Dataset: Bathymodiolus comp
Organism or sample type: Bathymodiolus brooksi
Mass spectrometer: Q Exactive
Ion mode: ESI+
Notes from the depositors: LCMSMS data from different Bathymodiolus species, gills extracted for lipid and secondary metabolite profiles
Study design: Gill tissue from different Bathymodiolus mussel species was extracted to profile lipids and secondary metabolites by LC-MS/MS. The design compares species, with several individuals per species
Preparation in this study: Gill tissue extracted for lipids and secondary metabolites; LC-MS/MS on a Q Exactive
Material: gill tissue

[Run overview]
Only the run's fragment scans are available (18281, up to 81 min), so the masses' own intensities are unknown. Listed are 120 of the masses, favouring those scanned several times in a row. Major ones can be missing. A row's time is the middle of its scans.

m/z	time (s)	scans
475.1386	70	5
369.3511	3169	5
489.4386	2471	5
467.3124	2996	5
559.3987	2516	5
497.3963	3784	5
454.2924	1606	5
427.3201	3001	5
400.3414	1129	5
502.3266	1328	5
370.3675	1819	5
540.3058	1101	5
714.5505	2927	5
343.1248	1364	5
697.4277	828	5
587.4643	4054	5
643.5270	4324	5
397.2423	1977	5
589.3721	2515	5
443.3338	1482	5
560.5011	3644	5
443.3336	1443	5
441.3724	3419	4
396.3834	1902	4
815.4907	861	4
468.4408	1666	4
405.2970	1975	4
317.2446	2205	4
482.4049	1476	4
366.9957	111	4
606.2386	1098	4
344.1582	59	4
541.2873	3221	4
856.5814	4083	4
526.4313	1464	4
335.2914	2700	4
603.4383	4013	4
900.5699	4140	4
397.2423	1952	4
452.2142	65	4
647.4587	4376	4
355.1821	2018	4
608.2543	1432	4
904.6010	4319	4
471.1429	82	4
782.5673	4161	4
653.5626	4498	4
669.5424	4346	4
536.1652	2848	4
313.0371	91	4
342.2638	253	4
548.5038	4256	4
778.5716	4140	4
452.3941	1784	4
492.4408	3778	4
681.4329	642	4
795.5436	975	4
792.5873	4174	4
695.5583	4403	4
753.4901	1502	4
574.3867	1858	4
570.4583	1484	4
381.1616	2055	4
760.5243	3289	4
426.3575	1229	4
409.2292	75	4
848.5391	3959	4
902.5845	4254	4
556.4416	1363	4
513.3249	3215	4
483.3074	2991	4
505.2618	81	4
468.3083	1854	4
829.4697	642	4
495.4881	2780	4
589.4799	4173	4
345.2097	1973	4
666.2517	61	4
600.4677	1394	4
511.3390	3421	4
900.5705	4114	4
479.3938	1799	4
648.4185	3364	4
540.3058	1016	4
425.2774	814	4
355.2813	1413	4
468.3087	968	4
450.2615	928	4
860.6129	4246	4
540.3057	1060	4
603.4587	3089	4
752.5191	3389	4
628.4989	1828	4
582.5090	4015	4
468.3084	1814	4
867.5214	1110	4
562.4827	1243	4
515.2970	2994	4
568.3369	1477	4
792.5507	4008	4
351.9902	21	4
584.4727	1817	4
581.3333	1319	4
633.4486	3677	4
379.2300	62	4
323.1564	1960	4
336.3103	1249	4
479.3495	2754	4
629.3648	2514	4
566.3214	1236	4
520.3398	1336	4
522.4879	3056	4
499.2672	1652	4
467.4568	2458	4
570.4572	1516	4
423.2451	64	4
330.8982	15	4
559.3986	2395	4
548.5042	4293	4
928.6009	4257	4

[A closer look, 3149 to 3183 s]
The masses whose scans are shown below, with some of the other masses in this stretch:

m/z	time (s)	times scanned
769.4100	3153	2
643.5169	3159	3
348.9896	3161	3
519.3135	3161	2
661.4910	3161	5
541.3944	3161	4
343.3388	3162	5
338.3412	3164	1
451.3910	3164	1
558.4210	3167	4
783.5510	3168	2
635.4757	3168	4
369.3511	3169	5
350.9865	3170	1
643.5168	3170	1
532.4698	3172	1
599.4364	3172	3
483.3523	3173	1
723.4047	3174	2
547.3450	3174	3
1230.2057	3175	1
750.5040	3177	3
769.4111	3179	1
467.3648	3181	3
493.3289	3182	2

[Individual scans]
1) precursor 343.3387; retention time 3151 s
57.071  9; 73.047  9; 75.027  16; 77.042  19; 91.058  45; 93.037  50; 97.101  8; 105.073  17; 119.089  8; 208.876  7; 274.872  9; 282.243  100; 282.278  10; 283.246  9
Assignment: Fragments with one fitting formula: 97.101 C7H13+.

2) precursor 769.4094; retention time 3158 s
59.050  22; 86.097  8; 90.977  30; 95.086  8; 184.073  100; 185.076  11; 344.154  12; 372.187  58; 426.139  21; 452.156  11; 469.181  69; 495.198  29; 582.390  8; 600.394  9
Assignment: Fragments with one fitting formula: 95.086 C7H11+, 86.097 C5H12N+.

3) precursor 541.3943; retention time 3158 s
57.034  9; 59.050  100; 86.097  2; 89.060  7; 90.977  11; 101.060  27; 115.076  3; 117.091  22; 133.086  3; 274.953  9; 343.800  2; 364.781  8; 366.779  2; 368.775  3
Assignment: Tentatively PPG (9), CC(O)COC(C)COC(C)COC(C)COC(C)COC(C)COC(C)COC(C)COC(C)CO (C27H56O10, [M+H]+). Class: Organooxygen compounds.
Peaks: m/z 117.091 C6H13O2+; m/z 101.060 C5H9O2+; m/z 89.060 C4H9O2+; m/z 59.050 C3H7O+; m/z 57.034 C3H5O+
Structure candidates for C27H56O10 [M+H]+, most likely first: PPG (9), CC(O)COC(C)COC(C)COC(C)COC(C)COC(C)COC(C)COC(C)COC(C)CO: 0.62; other: 0.38

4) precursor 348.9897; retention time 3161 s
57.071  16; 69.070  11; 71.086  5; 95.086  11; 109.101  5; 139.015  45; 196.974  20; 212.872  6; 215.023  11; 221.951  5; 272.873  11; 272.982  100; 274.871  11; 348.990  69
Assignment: [M+Na]+ of C9H18Cl3O4P; probably Tris(1-chloro-2-propyl)phosphate, CC(CCl)OP(=O)(OC(C)CCl)OC(C)CCl or a near isomer. Class: Organic phosphoric acids and derivatives.
Peaks: m/z 348.990 C9H18Cl3NaO4P+ (precursor); m/z 272.982 C6H13Cl2NaO4P+; m/z 215.023 C6H13ClO4P+; m/z 196.974 C3H8ClNaO4P+; m/z 109.101 C8H13+; m/z 95.086 C7H11+; m/z 71.086 C5H11+; m/z 69.070 C5H9+; m/z 57.071 C4H9+
Structure candidates for C9H18Cl3O4P [M+Na]+, most likely first: Tris(1-chloro-2-propyl)phosphate, CC(CCl)OP(=O)(OC(C)CCl)OC(C)CCl: 0.30; Tris(3-chloropropyl) phosphate, O=P(OCCCCl)(OCCCCl)OCCCCl: 0.05; bis(1-chloropropan-2-yl) 2-chloropropyl phosphate, CC(Cl)COP(=O)(OC(C)CCl)OC(C)CCl: 0.04; Tris(2-chloropropyl) phosphate, CC(Cl)COP(=O)(OCC(C)Cl)OCC(C)Cl: 0.03; other: 0.58

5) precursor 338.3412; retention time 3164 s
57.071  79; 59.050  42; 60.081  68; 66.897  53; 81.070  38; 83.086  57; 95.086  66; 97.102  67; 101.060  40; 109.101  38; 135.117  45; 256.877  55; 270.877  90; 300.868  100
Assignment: The ion is C22H44NO+.
Peaks: m/z 135.117 C10H15+; m/z 109.101 C8H13+; m/z 97.102 C7H13+; m/z 95.086 C7H11+; m/z 83.086 C6H11+; m/z 81.070 C6H9+; m/z 60.081 C3H10N+; m/z 59.050 C3H7O+; m/z 57.071 C4H9+

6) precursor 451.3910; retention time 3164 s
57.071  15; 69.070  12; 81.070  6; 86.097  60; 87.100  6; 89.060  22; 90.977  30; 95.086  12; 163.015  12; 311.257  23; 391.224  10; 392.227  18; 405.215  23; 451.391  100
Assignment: Fragments with one fitting formula: 95.086 C7H11+, 89.060 C4H9O2+, 86.097 C5H12N+, 81.070 C6H9+, 69.070 C5H9+. Commonly read as 89.060 (polyethylene glycol unit), though other structures fit.

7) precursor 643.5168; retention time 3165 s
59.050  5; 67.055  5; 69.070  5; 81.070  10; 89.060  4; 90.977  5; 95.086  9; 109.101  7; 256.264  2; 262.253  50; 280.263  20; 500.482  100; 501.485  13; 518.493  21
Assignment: [M+H]+ of C36H71N2O5P; a weak lead is CCCCCCCCCC=CCCC=CC(O)C(COP(=O)(O)CCN)NC(=O)CCCCCCCCCCCCCCC or something close to it.
Peaks: m/z 500.482 C34H62NO+; m/z 262.253 C18H32N+; m/z 109.101 C8H13+; m/z 95.086 C7H11+; m/z 81.070 C6H9+; m/z 69.070 C5H9+; m/z 67.055 C5H7+; m/z 59.050 C3H7O+
Structure candidates for C36H71N2O5P [M+H]+, most likely first: CCCCCCCCCC=CCCC=CC(O)C(COP(=O)(O)CCN)NC(=O)CCCCCCCCCCCCCCC: 0.38; other: 0.62

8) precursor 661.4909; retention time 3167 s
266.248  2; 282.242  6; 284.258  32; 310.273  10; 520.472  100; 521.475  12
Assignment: Ion C35H70N2O7P+, likely [M+H]+ of C35H69N2O7P; structure open.
Peaks: m/z 520.472 C33H62NO3+

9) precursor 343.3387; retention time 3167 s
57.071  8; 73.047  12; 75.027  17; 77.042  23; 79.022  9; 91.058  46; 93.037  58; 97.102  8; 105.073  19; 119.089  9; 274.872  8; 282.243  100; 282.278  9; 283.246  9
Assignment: Fragments with one fitting formula: 97.102 C7H13+.

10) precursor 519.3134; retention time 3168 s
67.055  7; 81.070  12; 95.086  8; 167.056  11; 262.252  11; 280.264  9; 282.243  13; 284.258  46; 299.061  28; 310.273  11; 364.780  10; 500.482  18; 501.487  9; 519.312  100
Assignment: Likely siloxane background ion. A better scan would help confirm this.

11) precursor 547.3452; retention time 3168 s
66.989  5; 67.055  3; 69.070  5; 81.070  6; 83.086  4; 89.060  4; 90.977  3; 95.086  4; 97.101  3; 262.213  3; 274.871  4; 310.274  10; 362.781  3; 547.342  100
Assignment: Fragments with one fitting formula: 97.101 C7H13+, 95.086 C7H11+, 89.060 C4H9O2+, 83.086 C6H11+, 81.070 C6H9+, 69.070 C5H9+, 67.055 C5H7+. Commonly read as 89.060 (polyethylene glycol unit), though other structures fit.

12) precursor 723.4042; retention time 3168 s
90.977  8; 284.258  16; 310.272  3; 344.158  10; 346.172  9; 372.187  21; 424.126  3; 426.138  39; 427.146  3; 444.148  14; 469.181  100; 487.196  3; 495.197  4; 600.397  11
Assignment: Not annotated.

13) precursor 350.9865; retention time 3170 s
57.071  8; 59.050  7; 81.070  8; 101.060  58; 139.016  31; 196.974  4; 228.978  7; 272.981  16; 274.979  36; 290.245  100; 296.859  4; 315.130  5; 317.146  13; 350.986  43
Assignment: Tentative composition C9H18Cl3NaO4P+. What was isolated is the M+2 isotope of that ion.

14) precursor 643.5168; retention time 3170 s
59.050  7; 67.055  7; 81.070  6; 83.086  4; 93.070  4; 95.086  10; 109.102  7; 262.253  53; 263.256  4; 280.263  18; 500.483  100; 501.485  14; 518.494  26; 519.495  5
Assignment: [M+H]+ of C36H71N2O5P; a weak lead is CCCCCCCCCC=CCCC=CC(O)C(COP(=O)(O)CCN)NC(=O)CCCCCCCCCCCCCCC or something close to it. Class: Sphingolipids.
Peaks: m/z 518.494 C34H64NO2+; m/z 500.483 C34H62NO+; m/z 109.102 C8H13+; m/z 95.086 C7H11+; m/z 93.070 C7H9+; m/z 83.086 C6H11+; m/z 81.070 C6H9+; m/z 67.055 C5H7+; m/z 59.050 C3H7O+
Structure candidates for C36H71N2O5P [M+H]+, most likely first: CCCCCCCCCC=CCCC=CC(O)C(COP(=O)(O)CCN)NC(=O)CCCCCCCCCCCCCCC: 0.38; other: 0.62

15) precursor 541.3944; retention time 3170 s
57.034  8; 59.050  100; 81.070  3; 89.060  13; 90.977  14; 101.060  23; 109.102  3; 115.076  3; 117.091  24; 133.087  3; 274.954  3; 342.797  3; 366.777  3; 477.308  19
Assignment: Tentatively PPG (9), CC(O)COC(C)COC(C)COC(C)COC(C)COC(C)COC(C)COC(C)COC(C)CO (C27H56O10, [M+H]+). Class: Organooxygen compounds.
Peaks: m/z 117.091 C6H13O2+; m/z 101.060 C5H9O2+; m/z 89.060 C4H9O2+; m/z 59.050 C3H7O+; m/z 57.034 C3H5O+
Structure candidates for C27H56O10 [M+H]+, most likely first: PPG (9), CC(O)COC(C)COC(C)COC(C)COC(C)COC(C)COC(C)COC(C)COC(C)CO: 0.62; other: 0.38

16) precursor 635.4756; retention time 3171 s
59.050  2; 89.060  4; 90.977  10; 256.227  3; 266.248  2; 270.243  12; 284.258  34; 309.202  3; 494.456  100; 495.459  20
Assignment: Tentative composition C33H68N2O7P+.

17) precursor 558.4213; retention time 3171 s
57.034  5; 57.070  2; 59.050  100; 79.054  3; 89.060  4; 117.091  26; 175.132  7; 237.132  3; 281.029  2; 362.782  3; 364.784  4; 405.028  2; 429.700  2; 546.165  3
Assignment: Tentatively PPG (9), CC(O)COC(C)COC(C)COC(C)COC(C)COC(C)COC(C)COC(C)COC(C)CO (C27H56O10, [M+NH4]+). Class: Organooxygen compounds.
Peaks: m/z 117.091 C6H13O2+; m/z 89.060 C4H9O2+; m/z 59.050 C3H7O+; m/z 57.034 C3H5O+
Structure candidates for C27H56O10 [M+NH4]+, most likely first: PPG (9), CC(O)COC(C)COC(C)COC(C)COC(C)COC(C)COC(C)COC(C)COC(C)CO: 0.57; other: 0.43

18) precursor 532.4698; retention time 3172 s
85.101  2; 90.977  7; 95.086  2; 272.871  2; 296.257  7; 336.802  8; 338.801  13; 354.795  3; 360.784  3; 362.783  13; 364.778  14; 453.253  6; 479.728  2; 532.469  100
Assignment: The ion is C32H63NNaO3+. This ion alone may not settle the call.

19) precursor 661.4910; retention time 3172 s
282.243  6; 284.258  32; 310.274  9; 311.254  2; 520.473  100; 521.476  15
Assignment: Ion C35H70N2O7P+, likely [M+H]+ of C35H69N2O7P; structure open.
Peaks: m/z 520.473 C33H62NO3+; m/z 282.243 C17H32NO2+

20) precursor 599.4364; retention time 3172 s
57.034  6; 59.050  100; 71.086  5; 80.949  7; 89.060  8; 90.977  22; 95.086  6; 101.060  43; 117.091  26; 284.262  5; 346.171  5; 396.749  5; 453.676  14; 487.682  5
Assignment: [M+H]+ of C30H62O11; a weak lead is CC(O)COC(C)COC(C)COC(C)COC(C)COCC(C)OCC(C)OCC(C)OCC(C)OCC(C)O or something close to it. Class: Organooxygen compounds.
Peaks: m/z 117.091 C6H13O2+; m/z 101.060 C5H9O2+; m/z 95.086 C7H11+; m/z 89.060 C4H9O2+; m/z 71.086 C5H11+; m/z 59.050 C3H7O+; m/z 57.034 C3H5O+

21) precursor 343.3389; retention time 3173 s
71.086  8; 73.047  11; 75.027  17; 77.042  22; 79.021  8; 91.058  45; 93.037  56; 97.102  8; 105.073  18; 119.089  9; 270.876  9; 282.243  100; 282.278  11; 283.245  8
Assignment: Fragments with one fitting formula: 97.102 C7H13+, 71.086 C5H11+.

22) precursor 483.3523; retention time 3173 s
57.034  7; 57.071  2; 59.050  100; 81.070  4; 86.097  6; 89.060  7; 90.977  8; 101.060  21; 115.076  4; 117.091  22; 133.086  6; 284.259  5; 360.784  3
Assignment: [M+H]+ of C24H50O9; probably PPG (8), CC(O)COC(C)COC(C)COC(C)COC(C)COC(C)COC(C)COC(C)CO or a near isomer.
Peaks: m/z 133.086 C6H13O3+; m/z 117.091 C6H13O2+; m/z 101.060 C5H9O2+; m/z 89.060 C4H9O2+; m/z 59.050 C3H7O+; m/z 57.034 C3H5O+
Structure candidates for C24H50O9 [M+H]+, most likely first: PPG (8), CC(O)COC(C)COC(C)COC(C)COC(C)COC(C)COC(C)COC(C)CO: 0.12; CC(O)COC(C)COC(C)COC(C)COCC(C)OCC(C)OCC(C)OCC(C)O: 0.08; other: 0.80

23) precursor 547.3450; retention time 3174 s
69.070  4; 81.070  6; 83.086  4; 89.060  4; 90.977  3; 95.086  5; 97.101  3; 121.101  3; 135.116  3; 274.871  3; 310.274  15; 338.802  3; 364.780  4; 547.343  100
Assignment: Fragments with one fitting formula: 121.101 C9H13+, 97.101 C7H13+, 95.086 C7H11+, 89.060 C4H9O2+, 83.086 C6H11+, 81.070 C6H9+, 69.070 C5H9+. Commonly read as 89.060 (polyethylene glycol unit), though other structures fit.

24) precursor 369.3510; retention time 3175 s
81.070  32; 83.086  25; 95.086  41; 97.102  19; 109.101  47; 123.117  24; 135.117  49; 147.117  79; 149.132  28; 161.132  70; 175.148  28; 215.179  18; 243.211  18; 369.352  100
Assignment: The ion is C27H45+. Class: Steroids and steroid derivatives.
Peaks: m/z 369.352 C27H45+ (precursor); m/z 243.211 C18H27+; m/z 215.179 C16H23+; m/z 175.148 C13H19+; m/z 161.132 C12H17+; m/z 149.132 C11H17+; m/z 147.117 C11H15+; m/z 135.117 C10H15+; m/z 123.117 C9H15+; m/z 109.101 C8H13+; m/z 97.102 C7H13+; m/z 95.086 C7H11+; m/z 83.086 C6H11+; m/z 81.070 C6H9+

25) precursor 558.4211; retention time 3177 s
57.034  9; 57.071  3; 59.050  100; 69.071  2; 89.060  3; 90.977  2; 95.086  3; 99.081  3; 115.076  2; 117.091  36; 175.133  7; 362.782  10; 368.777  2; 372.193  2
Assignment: Tentatively PPG (9), CC(O)COC(C)COC(C)COC(C)COC(C)COC(C)COC(C)COC(C)COC(C)CO (C27H56O10, [M+NH4]+).
Peaks: m/z 175.133 C9H19O3+; m/z 117.091 C6H13O2+; m/z 59.050 C3H7O+; m/z 57.034 C3H5O+
Structure candidates for C27H56O10 [M+NH4]+, most likely first: PPG (9), CC(O)COC(C)COC(C)COC(C)COC(C)COC(C)COC(C)COC(C)COC(C)CO: 0.58; other: 0.42

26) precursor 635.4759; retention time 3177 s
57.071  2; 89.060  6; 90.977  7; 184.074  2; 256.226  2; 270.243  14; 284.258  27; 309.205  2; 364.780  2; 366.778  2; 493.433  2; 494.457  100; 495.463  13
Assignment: Likely the lipid PE O-28:2 (C33H64NO7P, [M+NH4]+). This ion alone may not settle the call.
Peaks: m/z 494.457 C31H60NO3+; m/z 270.243 C16H32NO2+

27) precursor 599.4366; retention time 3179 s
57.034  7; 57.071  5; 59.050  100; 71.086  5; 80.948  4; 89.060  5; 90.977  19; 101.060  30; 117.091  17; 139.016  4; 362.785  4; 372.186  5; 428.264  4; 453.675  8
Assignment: [M+H]+ of C30H62O11; a weak lead is CC(O)COC(C)COC(C)COC(C)COC(C)COCC(C)OCC(C)OCC(C)OCC(C)OCC(C)O or something close to it. Class: Organooxygen compounds.
Peaks: m/z 117.091 C6H13O2+; m/z 101.060 C5H9O2+; m/z 89.060 C4H9O2+; m/z 71.086 C5H11+; m/z 59.050 C3H7O+; m/z 57.071 C4H9+; m/z 57.034 C3H5O+

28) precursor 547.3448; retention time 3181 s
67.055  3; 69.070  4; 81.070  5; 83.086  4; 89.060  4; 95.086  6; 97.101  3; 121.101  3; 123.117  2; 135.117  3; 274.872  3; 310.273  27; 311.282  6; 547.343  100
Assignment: Fragments with one fitting formula: 123.117 C9H15+, 97.101 C7H13+, 95.086 C7H11+, 89.060 C4H9O2+, 83.086 C6H11+, 81.070 C6H9+, 69.070 C5H9+, 67.055 C5H7+.

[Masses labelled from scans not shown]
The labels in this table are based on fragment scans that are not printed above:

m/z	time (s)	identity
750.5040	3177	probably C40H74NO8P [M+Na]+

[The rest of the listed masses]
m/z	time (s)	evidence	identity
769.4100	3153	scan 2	no label
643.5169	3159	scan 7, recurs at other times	tentatively CCCCCCCCCC=CCCC=CC(O)C(COP(=O)(O)CCN)NC(=O)CCCCCCCCCCCCCCC or an isomer, C36H71N2O5P [M+H]+ (perhaps background, or a peak's tail)
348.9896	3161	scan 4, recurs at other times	likely Tris(1-chloro-2-propyl)phosphate or an isomer, C9H18Cl3O4P [M+Na]+, usually a lab contaminant (perhaps background, or a peak's tail)
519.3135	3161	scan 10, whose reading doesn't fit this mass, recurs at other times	no label (perhaps background, or a peak's tail)
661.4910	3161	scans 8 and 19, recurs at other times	probably C35H69N2O7P [M+H]+ (perhaps background, or a peak's tail)
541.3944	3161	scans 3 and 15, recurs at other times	tentatively PPG (9), C27H56O10 [M+H]+, usually a lab contaminant (perhaps background, or a peak's tail)
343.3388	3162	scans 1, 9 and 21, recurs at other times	no label (perhaps background, or a peak's tail)
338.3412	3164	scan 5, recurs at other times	C22H44NO+ (perhaps background, or a peak's tail)
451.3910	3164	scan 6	no label
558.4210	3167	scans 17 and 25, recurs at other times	tentatively PPG (9), C27H56O10 [M+NH4]+, usually a lab contaminant (perhaps background, or a peak's tail)
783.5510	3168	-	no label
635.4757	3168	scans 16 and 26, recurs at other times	likely PE O-28:2, C33H64NO7P [M+NH4]+ (perhaps background, or a peak's tail)
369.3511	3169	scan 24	C27H45+
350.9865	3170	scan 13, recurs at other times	perhaps an isotope peak of C9H18Cl3NaO4P+ (perhaps background, or a peak's tail)
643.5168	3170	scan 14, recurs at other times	tentatively CCCCCCCCCC=CCCC=CC(O)C(COP(=O)(O)CCN)NC(=O)CCCCCCCCCCCCCCC or an isomer, C36H71N2O5P [M+H]+ (perhaps background, or a peak's tail)
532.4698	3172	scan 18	probably C32H63NNaO3+
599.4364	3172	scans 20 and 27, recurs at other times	tentatively CC(O)COC(C)COC(C)COC(C)COC(C)COCC(C)OCC(C)OCC(C)OCC(C)OCC(C)O or an isomer, C30H62O11 [M+H]+, usually a lab contaminant (perhaps background, or a peak's tail)
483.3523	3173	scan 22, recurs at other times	likely PPG (8) or an isomer, C24H50O9 [M+H]+, usually a lab contaminant (perhaps background, or a peak's tail)
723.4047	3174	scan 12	no label
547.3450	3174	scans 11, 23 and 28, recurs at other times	no label (perhaps background, or a peak's tail)
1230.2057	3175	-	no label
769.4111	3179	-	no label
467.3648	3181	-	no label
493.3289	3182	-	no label